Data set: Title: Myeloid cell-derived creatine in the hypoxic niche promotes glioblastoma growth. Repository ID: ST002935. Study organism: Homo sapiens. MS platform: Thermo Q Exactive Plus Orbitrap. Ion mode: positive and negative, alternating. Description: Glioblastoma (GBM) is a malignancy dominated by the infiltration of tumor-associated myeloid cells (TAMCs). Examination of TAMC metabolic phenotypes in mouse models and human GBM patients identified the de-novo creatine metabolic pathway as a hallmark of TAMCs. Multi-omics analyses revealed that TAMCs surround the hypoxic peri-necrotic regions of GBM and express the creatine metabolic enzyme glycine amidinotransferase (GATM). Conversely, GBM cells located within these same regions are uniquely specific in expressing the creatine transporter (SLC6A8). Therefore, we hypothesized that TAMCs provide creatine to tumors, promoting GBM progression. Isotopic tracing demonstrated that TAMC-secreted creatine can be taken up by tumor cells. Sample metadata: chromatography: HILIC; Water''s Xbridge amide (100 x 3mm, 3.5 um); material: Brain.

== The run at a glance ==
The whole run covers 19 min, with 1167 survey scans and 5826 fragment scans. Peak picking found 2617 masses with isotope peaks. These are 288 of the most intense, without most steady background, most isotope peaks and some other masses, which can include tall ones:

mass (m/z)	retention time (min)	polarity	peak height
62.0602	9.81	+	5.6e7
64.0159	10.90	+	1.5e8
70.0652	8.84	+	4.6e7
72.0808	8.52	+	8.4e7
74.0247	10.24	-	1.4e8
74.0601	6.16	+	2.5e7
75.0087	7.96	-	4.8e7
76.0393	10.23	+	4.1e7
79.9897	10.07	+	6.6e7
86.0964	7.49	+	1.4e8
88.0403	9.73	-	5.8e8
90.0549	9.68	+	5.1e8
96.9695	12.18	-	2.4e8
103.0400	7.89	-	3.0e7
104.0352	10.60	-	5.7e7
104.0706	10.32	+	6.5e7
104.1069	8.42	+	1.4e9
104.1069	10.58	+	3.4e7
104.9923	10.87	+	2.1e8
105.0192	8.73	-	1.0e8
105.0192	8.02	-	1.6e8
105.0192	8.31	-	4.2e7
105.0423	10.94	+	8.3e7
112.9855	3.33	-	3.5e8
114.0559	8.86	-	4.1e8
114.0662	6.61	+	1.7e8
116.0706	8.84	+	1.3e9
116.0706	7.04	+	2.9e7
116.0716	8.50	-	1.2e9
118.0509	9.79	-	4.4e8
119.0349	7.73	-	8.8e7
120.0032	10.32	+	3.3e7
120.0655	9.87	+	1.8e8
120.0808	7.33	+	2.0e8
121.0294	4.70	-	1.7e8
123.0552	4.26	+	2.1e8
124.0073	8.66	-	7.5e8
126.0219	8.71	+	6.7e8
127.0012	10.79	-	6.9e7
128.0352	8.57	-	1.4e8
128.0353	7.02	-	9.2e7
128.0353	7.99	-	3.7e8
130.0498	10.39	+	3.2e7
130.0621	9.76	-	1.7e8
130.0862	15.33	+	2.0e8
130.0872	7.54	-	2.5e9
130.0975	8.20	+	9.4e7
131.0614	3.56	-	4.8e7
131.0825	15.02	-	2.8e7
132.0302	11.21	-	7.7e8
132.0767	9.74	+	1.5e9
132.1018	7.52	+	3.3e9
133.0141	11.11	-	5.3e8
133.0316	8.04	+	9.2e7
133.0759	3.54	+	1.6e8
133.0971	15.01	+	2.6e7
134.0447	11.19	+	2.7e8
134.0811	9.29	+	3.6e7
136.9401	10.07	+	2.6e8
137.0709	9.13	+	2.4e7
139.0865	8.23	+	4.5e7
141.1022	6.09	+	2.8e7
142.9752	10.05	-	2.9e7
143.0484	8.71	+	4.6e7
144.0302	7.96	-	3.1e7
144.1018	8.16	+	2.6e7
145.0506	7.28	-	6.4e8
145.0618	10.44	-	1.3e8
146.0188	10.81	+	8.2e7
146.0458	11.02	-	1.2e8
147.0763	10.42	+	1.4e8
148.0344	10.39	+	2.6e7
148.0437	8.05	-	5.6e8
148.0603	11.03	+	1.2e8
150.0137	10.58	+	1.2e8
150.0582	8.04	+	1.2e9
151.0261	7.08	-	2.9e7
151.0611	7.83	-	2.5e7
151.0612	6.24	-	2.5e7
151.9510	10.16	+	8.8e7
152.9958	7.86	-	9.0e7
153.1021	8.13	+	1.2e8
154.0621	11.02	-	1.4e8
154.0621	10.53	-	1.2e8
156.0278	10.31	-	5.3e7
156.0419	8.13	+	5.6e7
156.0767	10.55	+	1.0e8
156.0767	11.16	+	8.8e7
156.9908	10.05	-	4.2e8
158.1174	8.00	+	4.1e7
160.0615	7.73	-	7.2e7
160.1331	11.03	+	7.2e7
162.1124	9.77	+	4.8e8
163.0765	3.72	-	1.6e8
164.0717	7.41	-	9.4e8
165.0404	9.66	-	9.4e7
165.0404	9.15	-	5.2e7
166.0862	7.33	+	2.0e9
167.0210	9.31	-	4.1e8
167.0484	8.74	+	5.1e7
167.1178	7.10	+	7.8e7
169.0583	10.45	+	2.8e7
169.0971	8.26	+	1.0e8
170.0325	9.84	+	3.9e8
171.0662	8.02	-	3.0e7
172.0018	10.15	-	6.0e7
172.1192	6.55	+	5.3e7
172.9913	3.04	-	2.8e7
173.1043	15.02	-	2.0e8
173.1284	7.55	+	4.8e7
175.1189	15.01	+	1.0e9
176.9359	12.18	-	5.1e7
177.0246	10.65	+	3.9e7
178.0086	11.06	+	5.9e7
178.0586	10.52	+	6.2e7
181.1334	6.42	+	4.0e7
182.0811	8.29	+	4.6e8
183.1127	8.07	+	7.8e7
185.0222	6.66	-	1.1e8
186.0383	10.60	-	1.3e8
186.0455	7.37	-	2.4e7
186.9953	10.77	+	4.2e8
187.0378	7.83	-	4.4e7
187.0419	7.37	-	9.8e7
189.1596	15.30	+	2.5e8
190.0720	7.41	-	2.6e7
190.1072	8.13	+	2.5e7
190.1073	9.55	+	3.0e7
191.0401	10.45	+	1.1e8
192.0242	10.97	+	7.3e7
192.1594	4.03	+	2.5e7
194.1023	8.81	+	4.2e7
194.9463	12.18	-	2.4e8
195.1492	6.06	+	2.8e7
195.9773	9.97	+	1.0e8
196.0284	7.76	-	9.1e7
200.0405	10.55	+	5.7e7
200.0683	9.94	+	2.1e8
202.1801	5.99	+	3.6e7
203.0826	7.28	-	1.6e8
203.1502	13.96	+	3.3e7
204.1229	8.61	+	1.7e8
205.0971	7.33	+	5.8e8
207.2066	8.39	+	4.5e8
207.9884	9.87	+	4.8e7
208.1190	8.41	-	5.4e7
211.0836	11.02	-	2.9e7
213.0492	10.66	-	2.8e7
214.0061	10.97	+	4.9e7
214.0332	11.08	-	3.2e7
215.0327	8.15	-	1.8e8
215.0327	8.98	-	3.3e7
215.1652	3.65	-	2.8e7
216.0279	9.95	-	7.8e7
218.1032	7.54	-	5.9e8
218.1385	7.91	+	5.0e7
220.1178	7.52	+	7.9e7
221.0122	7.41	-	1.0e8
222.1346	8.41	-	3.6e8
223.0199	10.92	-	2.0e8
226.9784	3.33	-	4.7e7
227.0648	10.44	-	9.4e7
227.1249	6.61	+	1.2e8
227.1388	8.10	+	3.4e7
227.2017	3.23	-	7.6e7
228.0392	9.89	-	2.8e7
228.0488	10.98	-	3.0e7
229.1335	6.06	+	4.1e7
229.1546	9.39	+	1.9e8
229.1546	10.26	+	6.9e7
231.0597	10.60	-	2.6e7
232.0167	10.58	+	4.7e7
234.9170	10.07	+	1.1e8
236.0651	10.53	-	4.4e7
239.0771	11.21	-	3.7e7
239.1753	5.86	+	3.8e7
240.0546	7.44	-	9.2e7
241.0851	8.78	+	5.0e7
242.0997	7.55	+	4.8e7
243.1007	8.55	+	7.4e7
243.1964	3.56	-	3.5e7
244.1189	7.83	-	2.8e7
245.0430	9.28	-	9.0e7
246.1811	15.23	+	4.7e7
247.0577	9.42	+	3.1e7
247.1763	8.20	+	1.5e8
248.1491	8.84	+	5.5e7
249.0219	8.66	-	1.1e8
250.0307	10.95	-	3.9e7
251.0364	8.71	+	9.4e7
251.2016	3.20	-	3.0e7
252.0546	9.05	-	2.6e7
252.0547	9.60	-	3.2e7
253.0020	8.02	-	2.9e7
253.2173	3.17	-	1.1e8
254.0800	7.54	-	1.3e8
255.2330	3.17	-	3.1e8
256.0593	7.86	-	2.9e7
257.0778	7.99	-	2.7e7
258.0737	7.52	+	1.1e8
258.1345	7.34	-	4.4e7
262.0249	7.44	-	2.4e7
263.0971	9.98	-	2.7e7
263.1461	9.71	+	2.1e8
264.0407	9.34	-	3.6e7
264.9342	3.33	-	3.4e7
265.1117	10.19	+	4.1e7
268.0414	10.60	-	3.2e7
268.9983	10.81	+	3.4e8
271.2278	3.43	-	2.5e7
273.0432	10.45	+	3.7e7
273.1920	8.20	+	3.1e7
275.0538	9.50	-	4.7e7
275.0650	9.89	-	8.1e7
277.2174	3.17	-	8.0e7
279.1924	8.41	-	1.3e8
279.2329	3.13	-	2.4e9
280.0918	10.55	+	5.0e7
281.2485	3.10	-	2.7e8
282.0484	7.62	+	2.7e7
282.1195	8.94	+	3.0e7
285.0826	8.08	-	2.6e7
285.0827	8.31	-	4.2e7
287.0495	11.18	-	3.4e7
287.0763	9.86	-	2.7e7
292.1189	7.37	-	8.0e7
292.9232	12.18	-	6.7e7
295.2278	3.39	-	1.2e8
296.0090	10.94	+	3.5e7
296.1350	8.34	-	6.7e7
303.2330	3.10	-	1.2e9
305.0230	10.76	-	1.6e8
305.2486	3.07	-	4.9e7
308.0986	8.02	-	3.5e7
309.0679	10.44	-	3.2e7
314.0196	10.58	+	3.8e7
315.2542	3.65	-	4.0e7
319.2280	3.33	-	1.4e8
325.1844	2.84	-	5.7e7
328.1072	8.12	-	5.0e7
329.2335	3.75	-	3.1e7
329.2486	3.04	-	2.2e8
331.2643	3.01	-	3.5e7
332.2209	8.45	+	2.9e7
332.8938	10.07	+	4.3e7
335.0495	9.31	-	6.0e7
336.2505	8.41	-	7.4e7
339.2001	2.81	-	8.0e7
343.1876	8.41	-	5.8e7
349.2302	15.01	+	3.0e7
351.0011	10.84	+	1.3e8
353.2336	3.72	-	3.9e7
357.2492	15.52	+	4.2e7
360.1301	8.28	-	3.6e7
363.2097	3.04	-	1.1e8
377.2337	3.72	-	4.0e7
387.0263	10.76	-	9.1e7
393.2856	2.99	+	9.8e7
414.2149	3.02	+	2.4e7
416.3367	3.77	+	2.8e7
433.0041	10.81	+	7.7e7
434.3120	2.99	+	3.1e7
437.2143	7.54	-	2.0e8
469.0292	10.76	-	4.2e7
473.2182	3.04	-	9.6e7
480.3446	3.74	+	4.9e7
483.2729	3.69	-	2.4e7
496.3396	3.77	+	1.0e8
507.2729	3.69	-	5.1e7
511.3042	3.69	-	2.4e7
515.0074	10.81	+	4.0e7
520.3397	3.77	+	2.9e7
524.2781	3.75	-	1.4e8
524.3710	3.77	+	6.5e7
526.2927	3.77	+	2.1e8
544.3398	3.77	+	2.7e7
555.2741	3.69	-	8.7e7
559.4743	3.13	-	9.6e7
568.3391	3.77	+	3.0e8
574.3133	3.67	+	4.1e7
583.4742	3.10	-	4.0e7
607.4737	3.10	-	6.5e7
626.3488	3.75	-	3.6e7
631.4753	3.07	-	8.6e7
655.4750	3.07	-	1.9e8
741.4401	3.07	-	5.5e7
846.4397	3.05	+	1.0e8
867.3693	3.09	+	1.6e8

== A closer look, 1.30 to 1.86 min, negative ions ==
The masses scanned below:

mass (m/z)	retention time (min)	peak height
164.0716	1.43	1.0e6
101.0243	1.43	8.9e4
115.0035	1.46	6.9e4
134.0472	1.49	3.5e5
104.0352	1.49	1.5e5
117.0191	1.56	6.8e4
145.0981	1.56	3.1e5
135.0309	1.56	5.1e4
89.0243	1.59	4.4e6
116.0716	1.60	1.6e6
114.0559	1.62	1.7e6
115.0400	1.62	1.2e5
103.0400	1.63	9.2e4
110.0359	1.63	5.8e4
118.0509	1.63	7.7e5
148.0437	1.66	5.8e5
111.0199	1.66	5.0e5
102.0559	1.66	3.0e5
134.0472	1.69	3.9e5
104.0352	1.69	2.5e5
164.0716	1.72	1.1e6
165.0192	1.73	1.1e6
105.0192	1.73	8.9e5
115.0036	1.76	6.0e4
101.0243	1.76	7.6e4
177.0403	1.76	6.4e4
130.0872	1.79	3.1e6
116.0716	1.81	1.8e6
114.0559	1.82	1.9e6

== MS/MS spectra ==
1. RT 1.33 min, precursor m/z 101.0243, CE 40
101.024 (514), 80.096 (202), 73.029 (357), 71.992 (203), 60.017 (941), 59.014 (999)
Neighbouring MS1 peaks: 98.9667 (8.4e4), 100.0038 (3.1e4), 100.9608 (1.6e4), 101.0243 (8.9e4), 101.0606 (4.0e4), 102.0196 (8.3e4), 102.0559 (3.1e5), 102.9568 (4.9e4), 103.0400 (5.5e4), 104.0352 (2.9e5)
Ion formula C4H5O3-; adduct and structure open. (p = 0.97).
Peak formulas, by exact mass:
- 59.014 = C2H3O2- loss of C2H2O
- 73.029 = C3H5O2- loss of CO
- 101.024 = precursor

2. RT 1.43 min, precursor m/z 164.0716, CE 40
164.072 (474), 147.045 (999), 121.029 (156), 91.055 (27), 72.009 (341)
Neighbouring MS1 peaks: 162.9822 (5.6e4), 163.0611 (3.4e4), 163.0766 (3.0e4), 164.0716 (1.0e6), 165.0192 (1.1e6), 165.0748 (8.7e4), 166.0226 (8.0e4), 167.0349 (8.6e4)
Phenylalanine, NC(Cc1ccccc1)C(=O)O or a close isomer (C9H11NO2, [M-H]-). (p = 0.95). Likely class: Carboxylic acids and derivatives.
Possible structures for C9H11NO2 [M-H]- (probability):
- 0.48 Phenylalanine, NC(Cc1ccccc1)C(=O)O
- 0.52 not listed
Peak formulas, by exact mass:
- 72.009 = C2H2NO2- loss of C7H8
- 121.029 = C7H5O2- loss of C2H5N
- 147.045 = C9H7O2- loss of NH3
- 164.072 = precursor

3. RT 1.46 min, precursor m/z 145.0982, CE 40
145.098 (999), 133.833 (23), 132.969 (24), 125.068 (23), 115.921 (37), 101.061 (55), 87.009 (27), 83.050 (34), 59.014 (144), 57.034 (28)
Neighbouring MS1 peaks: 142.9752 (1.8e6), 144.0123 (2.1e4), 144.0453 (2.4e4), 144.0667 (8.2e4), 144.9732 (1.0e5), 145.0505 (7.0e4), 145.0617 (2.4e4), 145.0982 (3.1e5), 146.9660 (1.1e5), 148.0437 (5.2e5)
Ion formula C6H13N2O2-; adduct and structure open. (p = 1.00).
Peak formulas, by exact mass:
- 57.034 = C3H5O- loss of C3H8N2O
- 59.014 = C2H3O2- loss of C4H10N2
- 83.050 = C5H7O- loss of CH6N2O
- 101.061 = C5H9O2- loss of CH4N2
- 145.098 = precursor

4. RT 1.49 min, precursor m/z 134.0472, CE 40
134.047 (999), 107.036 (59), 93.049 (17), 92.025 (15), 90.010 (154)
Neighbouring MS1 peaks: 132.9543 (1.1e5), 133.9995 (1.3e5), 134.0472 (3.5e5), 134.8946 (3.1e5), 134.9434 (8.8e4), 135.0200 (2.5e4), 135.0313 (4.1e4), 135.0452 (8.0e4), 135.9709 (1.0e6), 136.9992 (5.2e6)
Ion formula C5H4N5-; adduct and structure open. (p = 1.00).
Peak formulas, by exact mass:
- 90.010 = C4N3- loss of CH4N2
- 92.025 = C4H2N3- loss of CH2N2
- 107.036 = C4H3N4- loss of HCN
- 134.047 = precursor

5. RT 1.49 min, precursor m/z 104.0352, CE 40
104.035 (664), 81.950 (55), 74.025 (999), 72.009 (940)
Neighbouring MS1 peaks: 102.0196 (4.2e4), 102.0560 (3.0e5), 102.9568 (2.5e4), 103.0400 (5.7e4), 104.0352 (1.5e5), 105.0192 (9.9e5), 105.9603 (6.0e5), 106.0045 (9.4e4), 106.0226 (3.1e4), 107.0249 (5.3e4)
[M-H]- of C3H7NO3; a weak lead is SERINE, NC(CO)C(=O)O or something close to it. (p = 0.52). Likely class: Carboxylic acids and derivatives.
Possible structures for C3H7NO3 [M-H]- (probability):
- 0.48 SERINE, NC(CO)C(=O)O
- 0.10 2,3-dihydroxypropanamide, NC(=O)C(O)CO
- 0.42 not listed
Peak formulas, by exact mass:
- 72.009 = C2H2NO2- loss of CH4O
- 74.025 = C2H4NO2- loss of CH2O
- 104.035 = precursor

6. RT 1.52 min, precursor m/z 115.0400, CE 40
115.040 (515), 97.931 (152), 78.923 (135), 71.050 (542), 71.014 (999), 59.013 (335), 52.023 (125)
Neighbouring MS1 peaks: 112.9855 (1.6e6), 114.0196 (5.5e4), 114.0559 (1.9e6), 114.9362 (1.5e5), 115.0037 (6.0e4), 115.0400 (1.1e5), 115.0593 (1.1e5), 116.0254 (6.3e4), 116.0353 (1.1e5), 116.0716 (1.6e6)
Ion formula C5H7O3-; adduct and structure open. (p = 1.00).
Peak formulas, by exact mass:
- 59.013 = C2H3O2- loss of C3H4O
- 71.014 = C3H3O2- loss of C2H4O
- 71.050 = C4H7O- loss of CO2
- 115.040 = precursor

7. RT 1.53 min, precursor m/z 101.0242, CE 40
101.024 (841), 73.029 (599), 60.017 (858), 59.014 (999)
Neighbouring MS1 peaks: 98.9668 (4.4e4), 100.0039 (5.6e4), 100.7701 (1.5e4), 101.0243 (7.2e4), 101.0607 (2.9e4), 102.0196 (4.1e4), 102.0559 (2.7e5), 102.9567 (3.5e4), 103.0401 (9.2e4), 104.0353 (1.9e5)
Ion formula C4H5O3-; adduct and structure open. (p = 1.00).
Peak formulas, by exact mass:
- 59.014 = C2H3O2- loss of C2H2O
- 73.029 = C3H5O2- loss of CO
- 101.024 = precursor

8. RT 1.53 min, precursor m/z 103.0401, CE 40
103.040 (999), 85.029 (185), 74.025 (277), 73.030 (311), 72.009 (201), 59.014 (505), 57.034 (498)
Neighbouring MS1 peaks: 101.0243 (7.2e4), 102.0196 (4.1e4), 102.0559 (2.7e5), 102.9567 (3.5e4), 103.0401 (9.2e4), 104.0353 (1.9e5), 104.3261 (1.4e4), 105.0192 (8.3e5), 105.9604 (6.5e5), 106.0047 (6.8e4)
Ion formula C4H7O3-; adduct and structure open. (p = 1.00).
Peak formulas, by exact mass:
- 57.034 = C3H5O- loss of CH2O2
- 59.014 = C2H3O2- loss of C2H4O
- 73.030 = C3H5O2- loss of CH2O
- 85.029 = C4H5O2- loss of H2O
- 103.040 = precursor

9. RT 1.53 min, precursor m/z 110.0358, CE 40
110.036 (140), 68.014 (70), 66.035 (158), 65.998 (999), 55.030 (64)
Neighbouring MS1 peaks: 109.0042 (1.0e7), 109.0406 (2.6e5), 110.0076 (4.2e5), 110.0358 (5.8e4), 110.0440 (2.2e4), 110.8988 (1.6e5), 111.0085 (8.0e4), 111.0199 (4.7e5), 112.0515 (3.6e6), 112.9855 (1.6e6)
Ion C4H4N3O-, likely [M-H]- of C4H5N3O; structure open. (p = 0.99).
Possible structures for C4H5N3O [M-H]- (probability):
- 0.06 5-amino-1H-pyridazin-4-one, Nc1c[nH]ncc1=O
- 0.05 4-amino-1H-pyrimidin-6-one, Nc1cc(=O)[nH]cn1
- 0.89 not listed
Peak formulas, by exact mass:
- 55.030 = C2H3N2- loss of C2HNO
- 65.998 = C3NO- loss of CH4N2
- 68.014 = C3H2NO- loss of CH2N2
- 110.036 = precursor

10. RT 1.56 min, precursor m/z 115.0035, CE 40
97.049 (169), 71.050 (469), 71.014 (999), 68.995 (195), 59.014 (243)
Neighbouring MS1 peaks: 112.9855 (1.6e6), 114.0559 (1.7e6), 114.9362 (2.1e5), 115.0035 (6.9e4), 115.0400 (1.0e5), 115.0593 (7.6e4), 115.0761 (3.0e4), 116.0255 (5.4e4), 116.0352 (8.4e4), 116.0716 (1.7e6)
Ion formula C4H3O4-; adduct and structure open. (p = 1.00).
Peak formulas, by exact mass:
- 59.014 = C2H3O2- loss of C2O2
- 71.014 = C3H3O2- loss of CO2

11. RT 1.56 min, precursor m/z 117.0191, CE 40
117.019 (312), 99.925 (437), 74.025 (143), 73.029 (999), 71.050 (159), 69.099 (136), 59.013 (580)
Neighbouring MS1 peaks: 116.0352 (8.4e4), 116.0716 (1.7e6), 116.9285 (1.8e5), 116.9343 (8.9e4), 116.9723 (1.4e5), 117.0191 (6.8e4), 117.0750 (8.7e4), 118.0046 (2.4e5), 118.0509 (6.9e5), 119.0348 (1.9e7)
Ion formula C4H5O4-; adduct and structure open. This scan alone may not settle the call. (p = 0.98) The spectrum may be mixed.
Peak formulas, by exact mass:
- 59.013 = C2H3O2- loss of C2H2O2
- 73.029 = C3H5O2- loss of CO2
- 117.019 = precursor

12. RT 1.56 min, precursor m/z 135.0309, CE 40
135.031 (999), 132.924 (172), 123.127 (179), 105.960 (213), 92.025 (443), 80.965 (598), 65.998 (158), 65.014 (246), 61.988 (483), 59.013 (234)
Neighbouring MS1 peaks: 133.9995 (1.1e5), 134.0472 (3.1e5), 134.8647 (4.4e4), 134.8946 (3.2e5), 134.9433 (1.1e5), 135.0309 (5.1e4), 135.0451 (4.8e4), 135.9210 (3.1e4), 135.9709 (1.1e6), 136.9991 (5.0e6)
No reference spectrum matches. Formula: undetermined. Neutral losses: HNCO to 92.025. Small ions: 92.025 C4H2N3-, 59.013 C2H3O2-. The spectrum may be mixed.

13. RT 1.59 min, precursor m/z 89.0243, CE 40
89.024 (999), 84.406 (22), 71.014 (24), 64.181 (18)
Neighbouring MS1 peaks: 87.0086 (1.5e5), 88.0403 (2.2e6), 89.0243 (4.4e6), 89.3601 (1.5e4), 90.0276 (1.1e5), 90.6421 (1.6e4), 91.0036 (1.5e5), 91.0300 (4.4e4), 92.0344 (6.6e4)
Tentative composition C3H5O3-. This scan alone may not settle the call.

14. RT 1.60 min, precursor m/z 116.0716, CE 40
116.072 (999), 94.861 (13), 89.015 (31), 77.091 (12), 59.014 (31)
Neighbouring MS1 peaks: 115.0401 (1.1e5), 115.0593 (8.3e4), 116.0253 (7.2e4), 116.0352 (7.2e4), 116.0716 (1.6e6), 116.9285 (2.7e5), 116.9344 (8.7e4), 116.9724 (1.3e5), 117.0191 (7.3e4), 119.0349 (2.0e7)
Ion formula C5H10NO2-; adduct and structure open.

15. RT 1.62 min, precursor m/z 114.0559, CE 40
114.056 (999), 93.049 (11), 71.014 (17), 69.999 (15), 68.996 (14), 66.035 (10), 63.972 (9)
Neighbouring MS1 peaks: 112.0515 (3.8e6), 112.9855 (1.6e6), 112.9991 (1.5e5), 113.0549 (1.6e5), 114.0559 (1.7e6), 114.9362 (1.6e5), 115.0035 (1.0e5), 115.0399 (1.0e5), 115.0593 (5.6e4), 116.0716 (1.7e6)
Ion C5H8NO2-, likely [M-H]- of C5H9NO2; structure open.

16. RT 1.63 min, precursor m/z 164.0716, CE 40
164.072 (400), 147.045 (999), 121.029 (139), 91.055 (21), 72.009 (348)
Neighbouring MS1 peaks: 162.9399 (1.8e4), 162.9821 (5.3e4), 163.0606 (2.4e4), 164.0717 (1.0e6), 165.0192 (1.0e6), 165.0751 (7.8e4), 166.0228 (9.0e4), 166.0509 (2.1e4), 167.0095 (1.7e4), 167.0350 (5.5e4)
Phenylalanine, NC(Cc1ccccc1)C(=O)O or a close isomer (C9H11NO2, [M-H]-). (p = 0.95). Likely class: Carboxylic acids and derivatives.
Possible structures for C9H11NO2 [M-H]- (probability):
- 0.48 Phenylalanine, NC(Cc1ccccc1)C(=O)O
- 0.52 not listed
Peak formulas, by exact mass:
- 72.009 = C2H2NO2- loss of C7H8
- 121.029 = C7H5O2- loss of C2H5N
- 147.045 = C9H7O2- loss of NH3
- 164.072 = precursor

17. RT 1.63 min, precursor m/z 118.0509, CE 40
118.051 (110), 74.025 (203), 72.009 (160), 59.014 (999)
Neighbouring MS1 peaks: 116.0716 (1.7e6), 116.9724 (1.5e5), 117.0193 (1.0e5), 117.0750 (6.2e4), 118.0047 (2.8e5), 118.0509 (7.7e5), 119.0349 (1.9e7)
Ion C4H8NO3-, likely [M-H]- of C4H9NO3; structure open. (p = 0.95). Likely class: Carboxylic acids and derivatives.
Possible structures for C4H9NO3 [M-H]- (probability):
- 0.44 threonine, CC(O)C(N)C(=O)O
- 0.09 N-hydroxy-N-(2-hydroxyethyl)acetamide, CC(=O)N(O)CCO
- 0.08 .gamma.-Amino-.beta.-hydroxybutyric acid, NCC(O)CC(=O)O
- 0.08 N-ethoxy-N-hydroxyacetamide, CCON(O)C(C)=O
- 0.05 N-hydroxy-N-(1-hydroxyethyl)acetamide, CC(=O)N(O)C(C)O
- 0.26 not listed
Peak formulas, by exact mass:
- 59.014 = C2H3O2- loss of C2H5NO
- 72.009 = C2H2NO2- loss of C2H6O
- 74.025 = C2H4NO2- loss of C2H4O
- 118.051 = precursor

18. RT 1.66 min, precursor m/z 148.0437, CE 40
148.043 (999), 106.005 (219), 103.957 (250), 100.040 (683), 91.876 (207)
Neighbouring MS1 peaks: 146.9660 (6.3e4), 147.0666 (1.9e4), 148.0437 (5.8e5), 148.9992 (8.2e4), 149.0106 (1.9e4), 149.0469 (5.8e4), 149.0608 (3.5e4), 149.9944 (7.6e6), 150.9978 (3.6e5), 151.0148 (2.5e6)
Ion C5H10NO2S-, likely [M-H]- of C5H11NO2S; structure open. (p = 0.88).
Possible structures for C5H11NO2S [M-H]- (probability):
- 0.36 Methionine, CSCCC(N)C(=O)O
- 0.64 not listed
Peak formulas, by exact mass:
- 100.040 = C4H6NO2- loss of CH4S
- 148.043 = precursor

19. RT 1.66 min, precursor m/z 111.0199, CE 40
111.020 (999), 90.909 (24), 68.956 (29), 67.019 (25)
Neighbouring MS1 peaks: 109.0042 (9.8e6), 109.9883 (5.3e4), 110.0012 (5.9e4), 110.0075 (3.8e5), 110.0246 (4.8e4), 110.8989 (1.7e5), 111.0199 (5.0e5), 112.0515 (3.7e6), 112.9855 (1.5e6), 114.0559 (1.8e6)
Tentative composition C4H3N2O2-.

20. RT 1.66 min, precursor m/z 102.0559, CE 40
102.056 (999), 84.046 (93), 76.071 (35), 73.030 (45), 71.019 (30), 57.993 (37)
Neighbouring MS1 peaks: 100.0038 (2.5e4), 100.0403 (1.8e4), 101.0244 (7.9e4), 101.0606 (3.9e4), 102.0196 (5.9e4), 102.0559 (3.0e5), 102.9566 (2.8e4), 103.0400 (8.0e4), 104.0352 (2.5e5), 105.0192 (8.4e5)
Ion C4H8NO2-, likely [M-H]- of C4H9NO2; structure open. (p = 0.89).
Peak formulas, by exact mass:
- 57.993 = CNO2- loss of C3H8
- 73.030 = C3H5O2- loss of CH3N
- 84.046 = C4H6NO- loss of H2O
- 102.056 = precursor

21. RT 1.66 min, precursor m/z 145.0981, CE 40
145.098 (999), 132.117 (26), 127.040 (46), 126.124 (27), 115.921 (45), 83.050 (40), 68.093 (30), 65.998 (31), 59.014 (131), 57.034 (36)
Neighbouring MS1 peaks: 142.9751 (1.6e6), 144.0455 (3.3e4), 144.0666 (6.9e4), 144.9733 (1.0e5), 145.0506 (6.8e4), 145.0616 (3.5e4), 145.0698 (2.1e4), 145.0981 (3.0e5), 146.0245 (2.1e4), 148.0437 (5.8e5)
Ion formula C6H13N2O2-; adduct and structure open. (p = 0.94).
Peak formulas, by exact mass:
- 57.034 = C3H5O- loss of C3H8N2O
- 59.014 = C2H3O2- loss of C4H10N2
- 65.998 = C3NO-
- 83.050 = C5H7O- loss of CH6N2O
- 145.098 = precursor

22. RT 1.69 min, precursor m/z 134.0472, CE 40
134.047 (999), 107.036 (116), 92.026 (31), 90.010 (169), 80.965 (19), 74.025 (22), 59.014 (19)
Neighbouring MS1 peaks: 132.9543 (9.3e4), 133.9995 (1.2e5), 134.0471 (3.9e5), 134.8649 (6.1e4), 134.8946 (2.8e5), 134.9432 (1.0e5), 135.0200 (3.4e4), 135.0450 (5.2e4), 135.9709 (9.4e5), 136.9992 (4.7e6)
Ion formula C5H4N5-; adduct and structure open. (p = 1.00).
Peak formulas, by exact mass:
- 90.010 = C4N3- loss of CH4N2
- 92.026 = C4H2N3- loss of CH2N2
- 107.036 = C4H3N4- loss of HCN
- 134.047 = precursor

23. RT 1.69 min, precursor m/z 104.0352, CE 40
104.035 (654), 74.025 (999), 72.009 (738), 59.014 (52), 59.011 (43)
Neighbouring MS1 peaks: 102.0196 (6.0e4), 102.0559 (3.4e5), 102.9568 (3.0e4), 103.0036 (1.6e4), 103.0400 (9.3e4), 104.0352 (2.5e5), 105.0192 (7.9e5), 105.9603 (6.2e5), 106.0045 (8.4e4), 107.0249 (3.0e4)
[M-H]- of C3H7NO3; a weak lead is SERINE, NC(CO)C(=O)O or something close to it. (p = 0.62). Likely class: Carboxylic acids and derivatives.
Possible structures for C3H7NO3 [M-H]- (probability):
- 0.44 SERINE, NC(CO)C(=O)O
- 0.56 not listed
Peak formulas, by exact mass:
- 59.014 = C2H3O2- loss of CH3NO
- 72.009 = C2H2NO2- loss of CH4O
- 74.025 = C2H4NO2- loss of CH2O
- 104.035 = precursor

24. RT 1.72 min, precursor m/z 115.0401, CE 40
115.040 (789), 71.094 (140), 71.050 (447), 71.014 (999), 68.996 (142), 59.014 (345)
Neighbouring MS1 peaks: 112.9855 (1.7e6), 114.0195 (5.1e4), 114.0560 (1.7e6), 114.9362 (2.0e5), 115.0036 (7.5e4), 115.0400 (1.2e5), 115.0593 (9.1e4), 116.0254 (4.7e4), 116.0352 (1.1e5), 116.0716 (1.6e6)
Ion formula C5H7O3-; adduct and structure open. (p = 1.00).
Peak formulas, by exact mass:
- 59.014 = C2H3O2- loss of C3H4O
- 71.014 = C3H3O2- loss of C2H4O
- 71.050 = C4H7O- loss of CO2
- 115.040 = precursor

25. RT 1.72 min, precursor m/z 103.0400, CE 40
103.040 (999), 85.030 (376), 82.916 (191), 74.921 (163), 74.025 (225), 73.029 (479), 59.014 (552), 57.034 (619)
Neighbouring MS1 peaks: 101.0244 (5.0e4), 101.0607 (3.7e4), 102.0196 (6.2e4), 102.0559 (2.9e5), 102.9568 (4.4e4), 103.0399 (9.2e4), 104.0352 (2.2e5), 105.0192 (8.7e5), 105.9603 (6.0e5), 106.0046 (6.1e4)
Ion formula C4H7O3-; adduct and structure open. (p = 1.00).
Peak formulas, by exact mass:
- 57.034 = C3H5O- loss of CH2O2
- 59.014 = C2H3O2- loss of C2H4O
- 73.029 = C3H5O2- loss of CH2O
- 85.030 = C4H5O2- loss of H2O
- 103.040 = precursor

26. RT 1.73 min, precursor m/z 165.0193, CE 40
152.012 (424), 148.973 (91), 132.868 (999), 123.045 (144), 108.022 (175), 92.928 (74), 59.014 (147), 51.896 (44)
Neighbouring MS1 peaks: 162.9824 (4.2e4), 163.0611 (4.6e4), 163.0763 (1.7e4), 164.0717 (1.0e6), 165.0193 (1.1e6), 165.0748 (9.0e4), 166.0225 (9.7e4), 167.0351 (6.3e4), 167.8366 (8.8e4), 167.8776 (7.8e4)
Ion C8H5O4-, likely [M-H]- of C8H6O4; structure open. Some main peaks are unassigned, so the spectrum may be mixed.

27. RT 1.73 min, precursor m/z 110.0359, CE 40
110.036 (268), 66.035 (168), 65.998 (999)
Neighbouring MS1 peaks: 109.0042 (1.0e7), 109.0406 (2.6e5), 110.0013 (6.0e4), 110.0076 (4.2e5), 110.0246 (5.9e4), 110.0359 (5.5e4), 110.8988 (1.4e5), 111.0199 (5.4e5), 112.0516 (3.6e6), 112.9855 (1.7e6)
Ion C4H4N3O-, likely [M-H]- of C4H5N3O; structure open. (p = 0.99).
Possible structures for C4H5N3O [M-H]- (probability):
- 0.06 5-amino-1H-pyridazin-4-one, Nc1c[nH]ncc1=O
- 0.05 4-amino-1H-pyrimidin-6-one, Nc1cc(=O)[nH]cn1
- 0.89 not listed
Peak formulas, by exact mass:
- 65.998 = C3NO- loss of CH4N2
- 110.036 = precursor

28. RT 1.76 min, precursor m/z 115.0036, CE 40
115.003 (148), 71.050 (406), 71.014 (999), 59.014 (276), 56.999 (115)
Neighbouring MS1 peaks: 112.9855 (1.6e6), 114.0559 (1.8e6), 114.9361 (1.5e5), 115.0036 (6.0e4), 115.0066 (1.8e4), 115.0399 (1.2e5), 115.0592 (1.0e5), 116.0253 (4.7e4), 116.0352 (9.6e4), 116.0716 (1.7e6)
Ion formula C4H3O4-; adduct and structure open. (p = 1.00).
Peak formulas, by exact mass:
- 56.999 = C2HO2- loss of C2H2O2
- 59.014 = C2H3O2- loss of C2O2
- 71.014 = C3H3O2- loss of CO2
- 115.003 = precursor

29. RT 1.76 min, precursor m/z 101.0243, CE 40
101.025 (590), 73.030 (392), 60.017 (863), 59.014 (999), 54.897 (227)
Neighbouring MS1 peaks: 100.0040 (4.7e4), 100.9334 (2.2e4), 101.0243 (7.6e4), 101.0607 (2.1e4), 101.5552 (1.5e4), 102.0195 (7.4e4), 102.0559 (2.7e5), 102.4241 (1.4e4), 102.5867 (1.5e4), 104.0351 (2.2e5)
Ion formula C4H5O3-; adduct and structure open. (p = 1.00).
Peak formulas, by exact mass:
- 59.014 = C2H3O2- loss of C2H2O
- 73.030 = C3H5O2- loss of CO
- 101.025 = precursor

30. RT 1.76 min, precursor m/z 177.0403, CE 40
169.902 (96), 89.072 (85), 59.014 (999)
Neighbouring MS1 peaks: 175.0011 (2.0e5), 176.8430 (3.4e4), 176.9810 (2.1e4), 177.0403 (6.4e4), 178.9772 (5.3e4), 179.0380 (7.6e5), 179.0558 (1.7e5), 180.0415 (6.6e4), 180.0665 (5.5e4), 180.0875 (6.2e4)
Ion formula C6H9O6-; adduct and structure open. (p = 0.98).
Peak formulas, by exact mass:
- 59.014 = C2H3O2- loss of C4H6O4

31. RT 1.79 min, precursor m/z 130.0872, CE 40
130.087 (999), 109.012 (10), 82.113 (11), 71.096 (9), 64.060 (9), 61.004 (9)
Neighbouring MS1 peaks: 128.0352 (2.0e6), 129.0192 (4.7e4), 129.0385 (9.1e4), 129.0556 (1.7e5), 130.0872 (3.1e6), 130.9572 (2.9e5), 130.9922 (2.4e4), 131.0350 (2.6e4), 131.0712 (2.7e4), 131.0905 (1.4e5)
Tentative composition C6H12NO2-.

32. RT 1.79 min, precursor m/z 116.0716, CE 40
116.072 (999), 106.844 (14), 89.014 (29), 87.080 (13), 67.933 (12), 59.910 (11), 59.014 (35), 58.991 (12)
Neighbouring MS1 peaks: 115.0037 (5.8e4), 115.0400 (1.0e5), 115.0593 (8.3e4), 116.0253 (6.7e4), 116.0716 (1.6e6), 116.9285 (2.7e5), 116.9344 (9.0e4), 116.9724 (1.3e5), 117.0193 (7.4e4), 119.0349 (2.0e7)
Ion formula C5H10NO2-; adduct and structure open.

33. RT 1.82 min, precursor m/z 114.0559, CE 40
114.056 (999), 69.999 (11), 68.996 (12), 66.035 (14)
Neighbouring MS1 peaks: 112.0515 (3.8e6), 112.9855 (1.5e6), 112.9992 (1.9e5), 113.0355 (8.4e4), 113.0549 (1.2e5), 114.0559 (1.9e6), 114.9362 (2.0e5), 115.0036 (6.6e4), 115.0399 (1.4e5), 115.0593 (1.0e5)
Likely Proline, O=C(O)C1CCCN1 (C5H9NO2, [M-H]-).

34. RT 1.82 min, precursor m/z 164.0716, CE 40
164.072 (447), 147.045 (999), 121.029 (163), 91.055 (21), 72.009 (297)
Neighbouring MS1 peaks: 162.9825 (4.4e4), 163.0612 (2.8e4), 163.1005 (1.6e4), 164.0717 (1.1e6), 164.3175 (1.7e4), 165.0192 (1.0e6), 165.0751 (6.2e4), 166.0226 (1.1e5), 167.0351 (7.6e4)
Phenylalanine, NC(Cc1ccccc1)C(=O)O or a close isomer (C9H11NO2, [M-H]-). (p = 0.95).
Possible structures for C9H11NO2 [M-H]- (probability):
- 0.48 Phenylalanine, NC(Cc1ccccc1)C(=O)O
- 0.52 not listed
Peak formulas, by exact mass:
- 72.009 = C2H2NO2- loss of C7H8
- 121.029 = C7H5O2- loss of C2H5N
- 147.045 = C9H7O2- loss of NH3
- 164.072 = precursor

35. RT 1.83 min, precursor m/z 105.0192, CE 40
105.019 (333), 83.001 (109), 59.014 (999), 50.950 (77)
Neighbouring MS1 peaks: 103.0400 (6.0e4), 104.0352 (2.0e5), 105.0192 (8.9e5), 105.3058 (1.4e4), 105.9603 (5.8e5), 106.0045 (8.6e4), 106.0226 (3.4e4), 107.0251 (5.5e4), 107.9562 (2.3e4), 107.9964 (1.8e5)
Ion formula C3H5O4-; adduct and structure open. (p = 1.00).
Peak formulas, by exact mass:
- 59.014 = C2H3O2- loss of CH2O2
- 105.019 = precursor

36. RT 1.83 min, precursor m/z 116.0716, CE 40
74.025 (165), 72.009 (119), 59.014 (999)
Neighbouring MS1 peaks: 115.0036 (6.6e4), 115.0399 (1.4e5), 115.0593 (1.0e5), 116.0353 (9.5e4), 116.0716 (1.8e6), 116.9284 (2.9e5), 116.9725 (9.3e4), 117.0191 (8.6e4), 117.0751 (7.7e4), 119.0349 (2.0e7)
Ion formula C5H10NO2-; adduct and structure open. (p = 1.00). Likely class: Carboxylic acids and derivatives.
Peak formulas, by exact mass:
- 59.014 = C2H3O2- loss of C3H7N
- 72.009 = C2H2NO2- loss of C3H8
- 74.025 = C2H4NO2- loss of C3H6

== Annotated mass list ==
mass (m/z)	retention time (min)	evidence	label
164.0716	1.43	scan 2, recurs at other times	Phenylalanine or an isomer, C9H11NO2 [M-H]- (perhaps background, or a peak's tail)
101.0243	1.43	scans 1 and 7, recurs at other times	C4H5O3- (perhaps background, or a peak's tail)
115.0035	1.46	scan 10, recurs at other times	C4H3O4- (perhaps background, or a peak's tail)
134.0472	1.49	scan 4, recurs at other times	C5H4N5- (perhaps background, or a peak's tail)
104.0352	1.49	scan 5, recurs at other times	tentatively SERINE or an isomer, C3H7NO3 [M-H]- (perhaps background, or a peak's tail)
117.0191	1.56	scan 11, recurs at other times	probably C4H5O4- (the spectrum may be mixed) (perhaps background, or a peak's tail)
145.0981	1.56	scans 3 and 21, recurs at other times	C6H13N2O2- (perhaps background, or a peak's tail)
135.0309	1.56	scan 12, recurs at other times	unassigned (perhaps background, or a peak's tail)
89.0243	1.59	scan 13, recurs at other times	tentatively C3H5O3- (perhaps background, or a peak's tail)
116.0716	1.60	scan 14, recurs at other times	probably C5H10NO2- (perhaps background, or a peak's tail)
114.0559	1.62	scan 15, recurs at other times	probably C5H9NO2 [M-H]- (perhaps background, or a peak's tail)
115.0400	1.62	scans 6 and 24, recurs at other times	C5H7O3- (perhaps background, or a peak's tail)
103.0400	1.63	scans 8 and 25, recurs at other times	C4H7O3- (perhaps background, or a peak's tail)
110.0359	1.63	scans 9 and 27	probably C4H5N3O [M-H]-
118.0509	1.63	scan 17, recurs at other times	probably C4H9NO3 [M-H]- (perhaps background, or a peak's tail)
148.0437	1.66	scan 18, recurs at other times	probably C5H11NO2S [M-H]- (perhaps background, or a peak's tail)
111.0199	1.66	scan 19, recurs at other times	tentatively C4H3N2O2- (perhaps background, or a peak's tail)
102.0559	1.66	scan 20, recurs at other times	probably C4H9NO2 [M-H]- (perhaps background, or a peak's tail)
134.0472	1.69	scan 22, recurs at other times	C5H4N5- (perhaps background, or a peak's tail)
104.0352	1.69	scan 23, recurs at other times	tentatively SERINE or an isomer, C3H7NO3 [M-H]- (perhaps background, or a peak's tail)
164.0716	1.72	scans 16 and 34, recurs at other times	Phenylalanine or an isomer, C9H11NO2 [M-H]- (perhaps background, or a peak's tail)
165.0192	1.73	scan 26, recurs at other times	probably C8H6O4 [M-H]- (the spectrum may be mixed) (perhaps background, or a peak's tail)
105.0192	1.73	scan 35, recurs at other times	C3H5O4- (perhaps background, or a peak's tail)
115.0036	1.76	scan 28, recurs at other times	C4H3O4- (perhaps background, or a peak's tail)
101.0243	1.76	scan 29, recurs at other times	C4H5O3- (perhaps background, or a peak's tail)
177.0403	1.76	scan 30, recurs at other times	C6H9O6- (perhaps background, or a peak's tail)
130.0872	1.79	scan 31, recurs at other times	tentatively C6H12NO2- (perhaps background, or a peak's tail)
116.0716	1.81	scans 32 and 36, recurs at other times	probably C5H10NO2- (perhaps background, or a peak's tail)
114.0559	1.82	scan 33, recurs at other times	likely Proline, C5H9NO2 [M-H]- (perhaps background, or a peak's tail)